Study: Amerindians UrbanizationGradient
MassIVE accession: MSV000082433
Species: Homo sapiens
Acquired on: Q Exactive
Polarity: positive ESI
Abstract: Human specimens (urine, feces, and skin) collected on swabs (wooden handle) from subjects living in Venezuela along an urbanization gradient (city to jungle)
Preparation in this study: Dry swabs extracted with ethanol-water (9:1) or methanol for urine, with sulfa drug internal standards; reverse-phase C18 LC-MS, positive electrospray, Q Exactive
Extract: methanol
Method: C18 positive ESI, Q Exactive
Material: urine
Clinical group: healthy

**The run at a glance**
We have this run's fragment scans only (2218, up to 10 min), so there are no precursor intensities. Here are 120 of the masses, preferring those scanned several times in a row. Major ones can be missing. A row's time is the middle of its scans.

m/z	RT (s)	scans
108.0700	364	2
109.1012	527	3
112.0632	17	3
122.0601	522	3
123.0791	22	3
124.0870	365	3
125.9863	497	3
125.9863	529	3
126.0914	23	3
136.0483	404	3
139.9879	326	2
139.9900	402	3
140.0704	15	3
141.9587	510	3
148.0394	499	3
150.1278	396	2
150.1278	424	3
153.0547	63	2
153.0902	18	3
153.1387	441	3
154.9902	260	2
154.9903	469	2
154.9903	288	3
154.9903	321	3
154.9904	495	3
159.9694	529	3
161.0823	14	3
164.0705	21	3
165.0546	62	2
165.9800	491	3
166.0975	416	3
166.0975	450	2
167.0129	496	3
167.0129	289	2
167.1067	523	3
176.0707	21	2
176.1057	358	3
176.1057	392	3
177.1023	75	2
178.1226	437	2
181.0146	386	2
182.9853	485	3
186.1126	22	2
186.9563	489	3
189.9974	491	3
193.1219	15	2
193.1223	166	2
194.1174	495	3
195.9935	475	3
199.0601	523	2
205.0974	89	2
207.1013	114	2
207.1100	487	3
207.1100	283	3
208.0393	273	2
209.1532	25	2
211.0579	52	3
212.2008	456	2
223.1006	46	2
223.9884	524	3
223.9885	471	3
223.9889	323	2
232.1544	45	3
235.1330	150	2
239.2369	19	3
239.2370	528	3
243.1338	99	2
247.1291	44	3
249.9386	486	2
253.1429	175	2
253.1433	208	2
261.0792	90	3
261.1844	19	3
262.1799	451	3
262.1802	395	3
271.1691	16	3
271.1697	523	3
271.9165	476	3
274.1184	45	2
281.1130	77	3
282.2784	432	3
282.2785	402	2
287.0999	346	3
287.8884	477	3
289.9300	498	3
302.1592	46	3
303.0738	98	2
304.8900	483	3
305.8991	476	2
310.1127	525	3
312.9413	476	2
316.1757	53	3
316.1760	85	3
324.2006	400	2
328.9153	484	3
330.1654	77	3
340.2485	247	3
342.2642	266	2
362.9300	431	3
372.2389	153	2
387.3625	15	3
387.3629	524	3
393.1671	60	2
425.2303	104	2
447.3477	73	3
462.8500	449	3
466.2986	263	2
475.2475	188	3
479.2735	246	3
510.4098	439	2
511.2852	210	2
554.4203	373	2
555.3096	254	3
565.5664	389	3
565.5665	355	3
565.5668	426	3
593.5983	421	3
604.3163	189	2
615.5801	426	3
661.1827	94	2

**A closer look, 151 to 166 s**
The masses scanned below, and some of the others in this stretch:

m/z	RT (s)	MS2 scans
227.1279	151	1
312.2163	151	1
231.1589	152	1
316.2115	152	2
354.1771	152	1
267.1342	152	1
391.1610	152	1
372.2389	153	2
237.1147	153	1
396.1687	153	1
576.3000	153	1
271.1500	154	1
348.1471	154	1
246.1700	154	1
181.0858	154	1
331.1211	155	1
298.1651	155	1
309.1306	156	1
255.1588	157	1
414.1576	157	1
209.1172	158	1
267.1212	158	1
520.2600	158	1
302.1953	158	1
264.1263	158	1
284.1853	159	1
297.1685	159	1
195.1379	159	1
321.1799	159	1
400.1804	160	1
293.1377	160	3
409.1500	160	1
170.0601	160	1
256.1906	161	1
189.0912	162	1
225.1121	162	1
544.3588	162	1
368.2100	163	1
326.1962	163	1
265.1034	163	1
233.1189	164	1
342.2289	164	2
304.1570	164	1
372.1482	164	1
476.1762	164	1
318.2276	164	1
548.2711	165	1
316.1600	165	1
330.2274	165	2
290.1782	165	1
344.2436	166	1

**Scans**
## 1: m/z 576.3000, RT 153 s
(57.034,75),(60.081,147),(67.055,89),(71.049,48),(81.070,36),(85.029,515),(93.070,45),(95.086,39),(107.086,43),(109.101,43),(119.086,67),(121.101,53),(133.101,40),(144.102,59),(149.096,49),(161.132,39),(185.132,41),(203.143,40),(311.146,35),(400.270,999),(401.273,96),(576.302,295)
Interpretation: C27H46NO12+; most likely C27H45NO12 as [M+H]+. No structure assigned. Estimated probability 0.86.
Fragment ions:
- 57.034 = C3H5O+
- 60.081 = C3H10N+
- 67.055 = C5H7+
- 71.049 = C4H7O+
- 85.029 = C4H5O2+
- 93.070 = C7H9+
- 107.086 = C8H11+
- 109.101 = C8H13+
- 119.086 = C9H11+
- 121.101 = C9H13+
- 144.102 = C7H14NO2+
- 149.096 = C10H13O+
- 185.132 = C14H17+
- 203.143 = C14H19O+
- 400.270 = C21H38NO6+ (C6H8O6 lost)
- 576.302 = precursor

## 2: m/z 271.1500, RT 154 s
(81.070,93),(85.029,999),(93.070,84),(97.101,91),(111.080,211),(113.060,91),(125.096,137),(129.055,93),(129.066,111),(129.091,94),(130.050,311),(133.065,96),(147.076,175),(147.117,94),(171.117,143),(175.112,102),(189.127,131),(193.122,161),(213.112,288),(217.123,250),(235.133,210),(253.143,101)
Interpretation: Tentative composition C12H24NaO5+. This ion alone may not settle the call.

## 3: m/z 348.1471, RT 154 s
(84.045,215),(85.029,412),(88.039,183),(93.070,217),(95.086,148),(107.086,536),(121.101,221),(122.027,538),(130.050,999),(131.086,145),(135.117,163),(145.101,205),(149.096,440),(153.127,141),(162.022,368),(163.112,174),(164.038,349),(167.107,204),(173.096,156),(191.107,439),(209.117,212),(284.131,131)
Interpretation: C15H26NO6S+; most likely C15H25NO6S as [M+H]+. No structure assigned. This scan alone may not settle the call. Estimated probability 0.74.
Fragment ions:
- 84.045 = C4H6NO+
- 85.029 = C4H5O2+
- 88.039 = C3H6NO2+
- 93.070 = C7H9+
- 95.086 = C7H11+
- 107.086 = C8H11+
- 121.101 = C9H13+
- 122.027 = C3H8NO2S+
- 130.050 = C5H8NO3+
- 131.086 = C10H11+
- 135.117 = C10H15+
- 145.101 = C11H13+
- 149.096 = C10H13O+ (C5H13NO5S lost)
- 153.127 = C10H17O+ (C5H9NO5S lost)
- 162.022 = C5H8NO3S+ (C10H18O3 lost)
- 163.112 = C11H15O+ (C4H11NO5S lost)
- 164.038 = C5H10NO3S+ (C10H16O3 lost)
- 167.107 = C10H15O2+ (C5H11NO4S lost)
- 173.096 = C12H13O+
- 191.107 = C12H15O2+
- 209.117 = C12H17O3+ (C3H9NO3S lost)
- 284.131 = C14H22NO3S+ (CH2O2 + H2O lost)

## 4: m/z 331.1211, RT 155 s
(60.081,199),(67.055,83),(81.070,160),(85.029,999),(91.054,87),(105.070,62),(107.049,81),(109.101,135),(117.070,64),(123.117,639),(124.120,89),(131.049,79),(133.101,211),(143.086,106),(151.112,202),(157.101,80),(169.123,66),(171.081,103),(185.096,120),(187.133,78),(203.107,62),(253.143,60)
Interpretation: Tentative composition C15H23O6S+. This ion alone may not settle the call. Estimated probability 0.63.
Fragment ions:
- 67.055 = C5H7+
- 81.070 = C6H9+
- 85.029 = C4H5O2+
- 91.054 = C7H7+
- 105.070 = C8H9+
- 107.049 = C7H7O+
- 109.101 = C8H13+
- 117.070 = C9H9+
- 123.117 = C9H15+
- 131.049 = C9H7O+
- 133.101 = C10H13+ (C5H10O6S lost)
- 143.086 = C11H11+
- 151.112 = C10H15O+ (C5H8O5S lost)
- 157.101 = C12H13+
- 169.123 = C10H17O2+ (C5H6O4S lost)
- 171.081 = C12H11O+
- 185.096 = C13H13O+
- 187.133 = C10H19O3+ (C5H4O3S lost)
- 203.107 = C13H15O2+
- 253.143 = C14H21O4+ (CH2O2S lost)

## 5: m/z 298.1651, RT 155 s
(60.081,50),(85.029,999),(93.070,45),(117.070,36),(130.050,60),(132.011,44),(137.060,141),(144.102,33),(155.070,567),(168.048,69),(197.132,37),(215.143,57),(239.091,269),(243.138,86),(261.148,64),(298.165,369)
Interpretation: Tentative composition C15H24NO5+. This scan alone may not settle the call. Estimated probability 0.72.
Fragment ions:
- 60.081 = C3H10N+
- 85.029 = C4H5O2+
- 93.070 = C7H9+
- 130.050 = C5H8NO3+ (C10H16O2 lost)
- 137.060 = C8H9O2+ (C7H15NO3 lost)
- 155.070 = C8H11O3+ (C7H13NO2 lost)
- 239.091 = C12H15O5+ (C3H9N lost)
- 298.165 = precursor

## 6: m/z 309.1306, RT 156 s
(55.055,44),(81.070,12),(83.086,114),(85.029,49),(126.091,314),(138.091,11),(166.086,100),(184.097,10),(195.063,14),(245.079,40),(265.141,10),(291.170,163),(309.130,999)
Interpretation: Tentative composition C14H22NaO6+. This ion alone may not settle the call.

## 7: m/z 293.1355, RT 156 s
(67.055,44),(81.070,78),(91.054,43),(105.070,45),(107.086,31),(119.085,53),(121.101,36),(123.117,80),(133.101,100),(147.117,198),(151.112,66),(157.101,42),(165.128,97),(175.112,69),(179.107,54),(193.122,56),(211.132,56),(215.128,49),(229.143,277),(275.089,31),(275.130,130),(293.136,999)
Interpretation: C14H22NaO5+; most likely C14H22O5 as [M+Na]+. No structure assigned. This scan alone may not settle the call. Estimated probability 0.75.
Fragment ions:
- 67.055 = C5H7+
- 81.070 = C6H9+
- 91.054 = C7H7+
- 105.070 = C8H9+ (C6H13NaO5 lost)
- 107.086 = C8H11+ (C6H11NaO5 lost)
- 119.085 = C9H11+ (C5H11NaO5 lost)
- 121.101 = C9H13+ (C5H9NaO5 lost)
- 123.117 = C9H15+ (C5H7NaO5 lost)
- 133.101 = C10H13+ (C4H9NaO5 lost)
- 147.117 = C11H15+ (C3H7NaO5 lost)
- 151.112 = C10H15O+ (C4H7NaO4 lost)
- 157.101 = C12H13+
- 165.128 = C11H17O+ (C3H5NaO4 lost)
- 175.112 = C12H15O+
- 179.107 = C11H15O2+ (C3H7NaO3 lost)
- 193.122 = C12H17O2+ (C2H5NaO3 lost)
- 211.132 = C12H19O3+ (C2H3NaO2 lost)
- 215.128 = C11H19O4+ (C3H3NaO lost)
- 229.143 = C12H21O4+ (C2HNaO lost)
- 293.136 = precursor

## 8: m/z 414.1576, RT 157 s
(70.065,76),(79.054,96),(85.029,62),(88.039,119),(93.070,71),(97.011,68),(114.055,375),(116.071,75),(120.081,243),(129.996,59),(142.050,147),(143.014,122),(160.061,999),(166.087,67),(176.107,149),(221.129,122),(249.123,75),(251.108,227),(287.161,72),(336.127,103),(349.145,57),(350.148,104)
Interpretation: Small ions: 142.050 C6H8NO3+, 120.081 C8H10N+, 116.071 C5H10NO2+, 114.055 C5H8NO2+, 93.070 C7H9+, 88.039 C3H6NO2+, 85.029 C4H5O2+, 79.054 C6H7+, 70.065 C4H8N+. Possible markers: 120.081 (phenylalanine immonium). Formula: undetermined. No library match.

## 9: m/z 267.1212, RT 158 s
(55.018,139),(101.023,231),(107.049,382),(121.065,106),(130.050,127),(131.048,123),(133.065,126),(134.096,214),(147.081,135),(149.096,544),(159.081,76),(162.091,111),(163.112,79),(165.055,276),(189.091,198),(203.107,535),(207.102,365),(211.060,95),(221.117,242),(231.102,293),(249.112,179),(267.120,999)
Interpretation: Losses from the precursor: C4H8 to 211.060. Formula candidates: C14H19O5+ 0.68. Assuming C14H19O5+: fragments: 249.112 C14H17O4+, 231.102 C14H15O3+, 221.117 C13H17O3+, 211.060 C10H11O5+, 207.102 C12H15O3+, 203.107 C13H15O2+, 189.091 C12H13O2+, 165.055 C9H9O3+, 163.112 C11H15O+, 159.081 C11H11O+, 149.096 C10H13O+, 147.081 C10H11O+, 133.065 C9H9O+, 131.048 C9H7O+, 121.065 C8H9O+, 107.049 C7H7O+, 101.023 C4H5O3+, 55.018 C3H3O+. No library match. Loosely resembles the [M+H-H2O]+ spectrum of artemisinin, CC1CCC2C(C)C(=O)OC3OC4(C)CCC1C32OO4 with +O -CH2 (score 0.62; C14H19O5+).

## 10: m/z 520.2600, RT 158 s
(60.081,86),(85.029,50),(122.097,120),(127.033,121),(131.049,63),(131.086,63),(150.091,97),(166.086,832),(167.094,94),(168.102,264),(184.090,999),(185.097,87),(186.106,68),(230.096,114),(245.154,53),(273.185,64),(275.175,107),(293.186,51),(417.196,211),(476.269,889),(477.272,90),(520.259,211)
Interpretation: Losses from the precursor: CO2 to 476.269. Small ions: 150.091 C9H12NO+, 131.086 C10H11+, 122.097 C8H12N+, 85.029 C4H5O2+, 60.081 C3H10N+. Formula: undetermined. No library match.

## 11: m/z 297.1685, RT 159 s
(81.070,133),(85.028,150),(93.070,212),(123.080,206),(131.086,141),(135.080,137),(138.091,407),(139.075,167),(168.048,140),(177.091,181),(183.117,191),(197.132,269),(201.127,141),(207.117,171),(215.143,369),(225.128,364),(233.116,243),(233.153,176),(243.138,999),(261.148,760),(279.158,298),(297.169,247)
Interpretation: Tentative composition C16H25O5+. This ion alone may not settle the call. Estimated probability 0.88.
Fragment ions:
- 81.070 = C6H9+
- 85.028 = C4H5O2+
- 93.070 = C7H9+
- 123.080 = C8H11O+ (C8H14O4 lost)
- 131.086 = C10H11+ (C6H14O5 lost)
- 135.080 = C9H11O+ (C7H14O4 lost)
- 139.075 = C8H11O2+ (C8H14O3 lost)
- 177.091 = C11H13O2+ (C5H12O3 lost)
- 183.117 = C14H15+
- 197.132 = C15H17+
- 201.127 = C14H17O+
- 207.117 = C16H15+
- 215.143 = C15H19O+
- 225.128 = C16H17O+
- 233.153 = C15H21O2+ (CH2O2 + H2O lost)
- 243.138 = C16H19O2+ (3 H2O lost)
- 261.148 = C16H21O3+ (2 H2O lost)
- 279.158 = C16H23O4+ (H2O lost)
- 297.169 = precursor

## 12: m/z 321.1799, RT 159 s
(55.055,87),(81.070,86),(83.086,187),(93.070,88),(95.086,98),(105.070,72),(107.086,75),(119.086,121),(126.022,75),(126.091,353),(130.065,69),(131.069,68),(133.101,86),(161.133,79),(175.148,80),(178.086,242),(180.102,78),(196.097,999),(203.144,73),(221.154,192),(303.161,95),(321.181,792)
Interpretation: Tentative composition C17H25N2O4+. Estimated probability 0.77.
Fragment ions:
- 55.055 = C4H7+
- 81.070 = C6H9+
- 83.086 = C6H11+
- 93.070 = C7H9+
- 95.086 = C7H11+
- 105.070 = C8H9+
- 107.086 = C8H11+
- 119.086 = C9H11+
- 126.091 = C7H12NO+ (C10H13NO3 lost)
- 130.065 = C9H8N+ (C8H17NO4 lost)
- 133.101 = C10H13+ (C7H12N2O4 lost)
- 161.133 = C12H17+ (C5H8N2O4 lost)
- 175.148 = C13H19+ (C4H6N2O4 lost)
- 178.086 = C10H12NO2+ (C7H13NO2 lost)
- 180.102 = C10H14NO2+ (C7H11NO2 lost)
- 196.097 = C10H14NO3+ (C7H11NO lost)
- 203.144 = C14H19O+ (C3H6N2O3 lost)
- 221.154 = C14H21O2+ (C3H4N2O2 lost)
- 321.181 = precursor

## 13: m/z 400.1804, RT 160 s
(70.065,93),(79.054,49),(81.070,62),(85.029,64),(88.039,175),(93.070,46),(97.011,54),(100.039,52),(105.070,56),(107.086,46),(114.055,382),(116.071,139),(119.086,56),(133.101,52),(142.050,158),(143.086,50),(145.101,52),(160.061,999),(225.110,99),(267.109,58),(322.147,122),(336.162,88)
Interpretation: Small ions: 145.101 C11H13+, 143.086 C11H11+, 142.050 C6H8NO3+, 133.101 C10H13+, 119.086 C9H11+, 116.071 C5H10NO2+, 114.055 C5H8NO2+, 105.070 C8H9+, 100.039 C4H6NO2+, 88.039 C3H6NO2+, 85.029 C4H5O2+, 81.070 C6H9+, 70.065 C4H8N+. Formula candidates: C19H30NO6S+ 0.10. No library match.

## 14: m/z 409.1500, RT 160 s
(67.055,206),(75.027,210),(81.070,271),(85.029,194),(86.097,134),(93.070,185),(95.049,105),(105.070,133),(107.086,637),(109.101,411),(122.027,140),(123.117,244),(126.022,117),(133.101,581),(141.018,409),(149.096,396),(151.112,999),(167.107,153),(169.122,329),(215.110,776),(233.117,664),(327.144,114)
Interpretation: Losses from the precursor: C6H8O6 to 233.117. Small ions: 151.112 C10H15O+, 149.096 C10H13O+, 133.101 C10H13+, 123.117 C9H15+, 109.101 C8H13+, 107.086 C8H11+, 105.070 C8H9+, 95.049 C6H7O+, 93.070 C7H9+, 86.097 C5H12N+, 85.029 C4H5O2+, 81.070 C6H9+, 67.055 C5H7+. Formula: undetermined. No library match.

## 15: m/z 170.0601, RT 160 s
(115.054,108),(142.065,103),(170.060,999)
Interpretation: The ion is C11H8NO+. Estimated probability 1.00.
Candidates, with the chance of each:
- 3-amino-2-naphthoic acid, Nc1cc2ccccc2cc1C(=O)O as [M+H-H2O]+ (0.13)
- Indoleacrylic acid, O=C(O)C=Cc1c[nH]c2ccccc12 as [M+H-H2O]+ (0.04)
- pyrrolo[1,2-a]indol-4-one, O=C1c2ccccc2-n2cccc21 as [M+H]+ (0.04)
- 2H-indeno[1,2-c]pyrrol-4-one, O=C1c2ccccc2-c2c[nH]cc21 as [M+H]+ (0.03)
- 1H-indeno[1,2-b]pyrrol-4-one, O=C1c2ccccc2-c2[nH]ccc21 as [M+H]+ (0.03)
- other (0.73)
Fragment ions:
- 115.054 = C9H7+ (C2HNO lost)
- 142.065 = C10H8N+ (CO lost)
- 170.060 = precursor

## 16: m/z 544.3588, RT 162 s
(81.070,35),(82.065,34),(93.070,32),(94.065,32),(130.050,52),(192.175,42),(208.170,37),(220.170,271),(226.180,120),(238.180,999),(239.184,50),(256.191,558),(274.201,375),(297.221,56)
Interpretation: Small ions: 130.050 C5H8NO3+. Formula candidates: C27H50N3O8+ 0.32. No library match.

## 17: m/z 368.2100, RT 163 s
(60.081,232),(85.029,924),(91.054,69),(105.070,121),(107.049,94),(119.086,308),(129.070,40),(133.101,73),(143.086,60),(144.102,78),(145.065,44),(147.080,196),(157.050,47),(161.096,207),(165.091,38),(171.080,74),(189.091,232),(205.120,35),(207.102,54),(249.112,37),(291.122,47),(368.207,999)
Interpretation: Small ions: 143.086 C11H11+, 133.101 C10H13+, 119.086 C9H11+, 107.049 C7H7O+, 105.070 C8H9+, 91.054 C7H7+, 85.029 C4H5O2+, 60.081 C3H10N+. Possible markers: 85.029 (the acylcarnitine marker). Formula candidates: C16H34NO6S+ 0.24; C19H31ClN3O2+ 0.09. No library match.

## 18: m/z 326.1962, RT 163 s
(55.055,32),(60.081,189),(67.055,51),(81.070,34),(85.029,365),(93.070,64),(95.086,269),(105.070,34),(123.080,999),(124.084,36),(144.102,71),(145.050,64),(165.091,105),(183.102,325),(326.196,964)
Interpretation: Tentatively the lipid CAR 10:3;O (C17H27NO5, [M+H]+). Estimated probability 0.58.
Fragment ions:
- 60.081 = C3H10N+
- 67.055 = C5H7+
- 85.029 = C4H5O2+
- 93.070 = C7H9+
- 95.086 = C7H11+
- 123.080 = C8H11O+
- 144.102 = C7H14NO2+ (C10H14O3 lost)
- 145.050 = C6H9O4+ (C11H19NO lost)
- 165.091 = C10H13O2+ (C7H15NO3 lost)
- 183.102 = C10H15O3+ (C7H13NO2 lost)
- 326.196 = precursor

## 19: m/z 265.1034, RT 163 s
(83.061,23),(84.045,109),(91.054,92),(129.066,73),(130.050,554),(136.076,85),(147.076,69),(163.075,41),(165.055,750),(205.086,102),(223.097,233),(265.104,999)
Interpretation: C12H18NaO5+; most likely C12H18O5 as [M+Na]+. No structure assigned. This scan alone may not settle the call. Estimated probability 0.73.
Fragment ions:
- 91.054 = C7H7+ (C5H11NaO5 lost)
- 163.075 = C10H11O2+
- 165.055 = C9H9O3+
- 205.086 = C12H13O3+
- 223.097 = C12H15O4+
- 265.104 = precursor

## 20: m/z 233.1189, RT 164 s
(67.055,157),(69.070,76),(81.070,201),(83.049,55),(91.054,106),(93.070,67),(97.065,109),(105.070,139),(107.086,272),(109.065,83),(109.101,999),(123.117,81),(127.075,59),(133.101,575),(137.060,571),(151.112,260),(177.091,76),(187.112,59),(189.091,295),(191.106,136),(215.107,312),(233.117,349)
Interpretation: C14H17O3+; most likely C14H16O3 as [M+H]+. No structure assigned. Estimated probability 0.75.
Fragment ions:
- 67.055 = C5H7+ (C9H10O3 lost)
- 69.070 = C5H9+ (C9H8O3 lost)
- 81.070 = C6H9+ (C8H8O3 lost)
- 83.049 = C5H7O+ (C9H10O2 lost)
- 91.054 = C7H7+ (C7H10O3 lost)
- 93.070 = C7H9+ (C7H8O3 lost)
- 97.065 = C6H9O+ (C8H8O2 lost)
- 105.070 = C8H9+ (C6H8O3 lost)
- 107.086 = C8H11+ (C6H6O3 lost)
- 109.065 = C7H9O+ (C7H8O2 lost)
- 109.101 = C8H13+ (C6H4O3 lost)
- 127.075 = C7H11O2+ (C7H6O lost)
- 133.101 = C10H13+ (C4H4O3 lost)
- 137.060 = C8H9O2+ (C6H8O lost)
- 151.112 = C10H15O+ (C4H2O2 lost)
- 177.091 = C11H13O2+ (C3H4O lost)
- 187.112 = C13H15O+ (CH2O2 lost)
- 189.091 = C12H13O2+ (C2H4O lost)
- 191.106 = C12H15O2+ (C2H2O lost)
- 215.107 = C14H15O2+ (H2O lost)
- 233.117 = precursor

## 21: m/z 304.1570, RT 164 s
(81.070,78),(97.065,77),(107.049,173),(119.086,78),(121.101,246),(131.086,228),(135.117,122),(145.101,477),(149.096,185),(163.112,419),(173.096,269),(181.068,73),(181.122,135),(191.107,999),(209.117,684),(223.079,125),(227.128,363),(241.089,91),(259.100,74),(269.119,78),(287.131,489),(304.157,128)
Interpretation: Tentative composition C14H26NO4S+. This scan alone may not settle the call. Estimated probability 0.90.
Fragment ions:
- 81.070 = C6H9+
- 97.065 = C6H9O+
- 107.049 = C7H7O+
- 119.086 = C9H11+
- 121.101 = C9H13+ (C5H13NO4S lost)
- 131.086 = C10H11+
- 135.117 = C10H15+ (C4H11NO4S lost)
- 145.101 = C11H13+
- 149.096 = C10H13O+
- 163.112 = C11H15O+
- 173.096 = C12H13O+
- 181.122 = C11H17O2+ (C3H9NO2S lost)
- 191.107 = C12H15O2+
- 209.117 = C12H17O3+
- 223.079 = C12H15O2S+
- 227.128 = C12H19O4+ (C2H7NS lost)
- 241.089 = C12H17O3S+
- 259.100 = C12H19O4S+ (C2H7N lost)
- 269.119 = C14H21O3S+ (H2O + NH3 lost)
- 287.131 = C14H23O4S+ (NH3 lost)
- 304.157 = precursor

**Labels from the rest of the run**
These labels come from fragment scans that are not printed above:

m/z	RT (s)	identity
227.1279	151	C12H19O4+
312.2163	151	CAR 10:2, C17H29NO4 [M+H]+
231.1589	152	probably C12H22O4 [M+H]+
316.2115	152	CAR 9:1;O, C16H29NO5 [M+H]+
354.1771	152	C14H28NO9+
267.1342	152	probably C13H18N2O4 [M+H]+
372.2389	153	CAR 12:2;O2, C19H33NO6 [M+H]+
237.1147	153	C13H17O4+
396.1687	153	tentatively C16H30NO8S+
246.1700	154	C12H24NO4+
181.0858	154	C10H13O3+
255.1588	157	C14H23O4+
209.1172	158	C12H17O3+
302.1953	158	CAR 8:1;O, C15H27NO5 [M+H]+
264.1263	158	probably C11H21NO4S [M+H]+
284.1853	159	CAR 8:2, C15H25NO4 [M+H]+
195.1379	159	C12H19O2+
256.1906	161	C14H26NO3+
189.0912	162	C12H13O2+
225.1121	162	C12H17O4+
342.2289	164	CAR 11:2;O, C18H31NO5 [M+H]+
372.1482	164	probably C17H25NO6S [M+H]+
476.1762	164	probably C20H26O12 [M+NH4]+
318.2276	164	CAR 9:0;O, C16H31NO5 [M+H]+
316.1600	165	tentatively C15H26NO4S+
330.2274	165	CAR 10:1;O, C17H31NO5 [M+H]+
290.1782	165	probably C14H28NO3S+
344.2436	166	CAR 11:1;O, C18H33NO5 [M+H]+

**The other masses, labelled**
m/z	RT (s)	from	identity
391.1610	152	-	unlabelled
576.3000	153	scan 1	probably C27H45NO12 [M+H]+
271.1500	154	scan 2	tentatively C12H24NaO5+
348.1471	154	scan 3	probably C15H25NO6S [M+H]+
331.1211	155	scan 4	tentatively C15H23O6S+
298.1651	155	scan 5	tentatively C15H24NO5+
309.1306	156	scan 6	tentatively C14H22NaO6+
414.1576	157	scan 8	unlabelled
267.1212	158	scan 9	unlabelled
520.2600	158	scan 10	unlabelled
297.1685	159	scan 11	tentatively C16H25O5+
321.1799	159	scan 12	tentatively C17H25N2O4+
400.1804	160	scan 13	unlabelled
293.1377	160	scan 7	probably C14H22O5 [M+Na]+
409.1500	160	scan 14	unlabelled
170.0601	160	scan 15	C11H8NO+
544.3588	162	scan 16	unlabelled
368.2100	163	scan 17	unlabelled
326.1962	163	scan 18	tentatively CAR 10:3;O, C17H27NO5 [M+H]+
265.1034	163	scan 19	probably C12H18O5 [M+Na]+
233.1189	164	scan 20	probably C14H16O3 [M+H]+
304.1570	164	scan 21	tentatively C14H26NO4S+
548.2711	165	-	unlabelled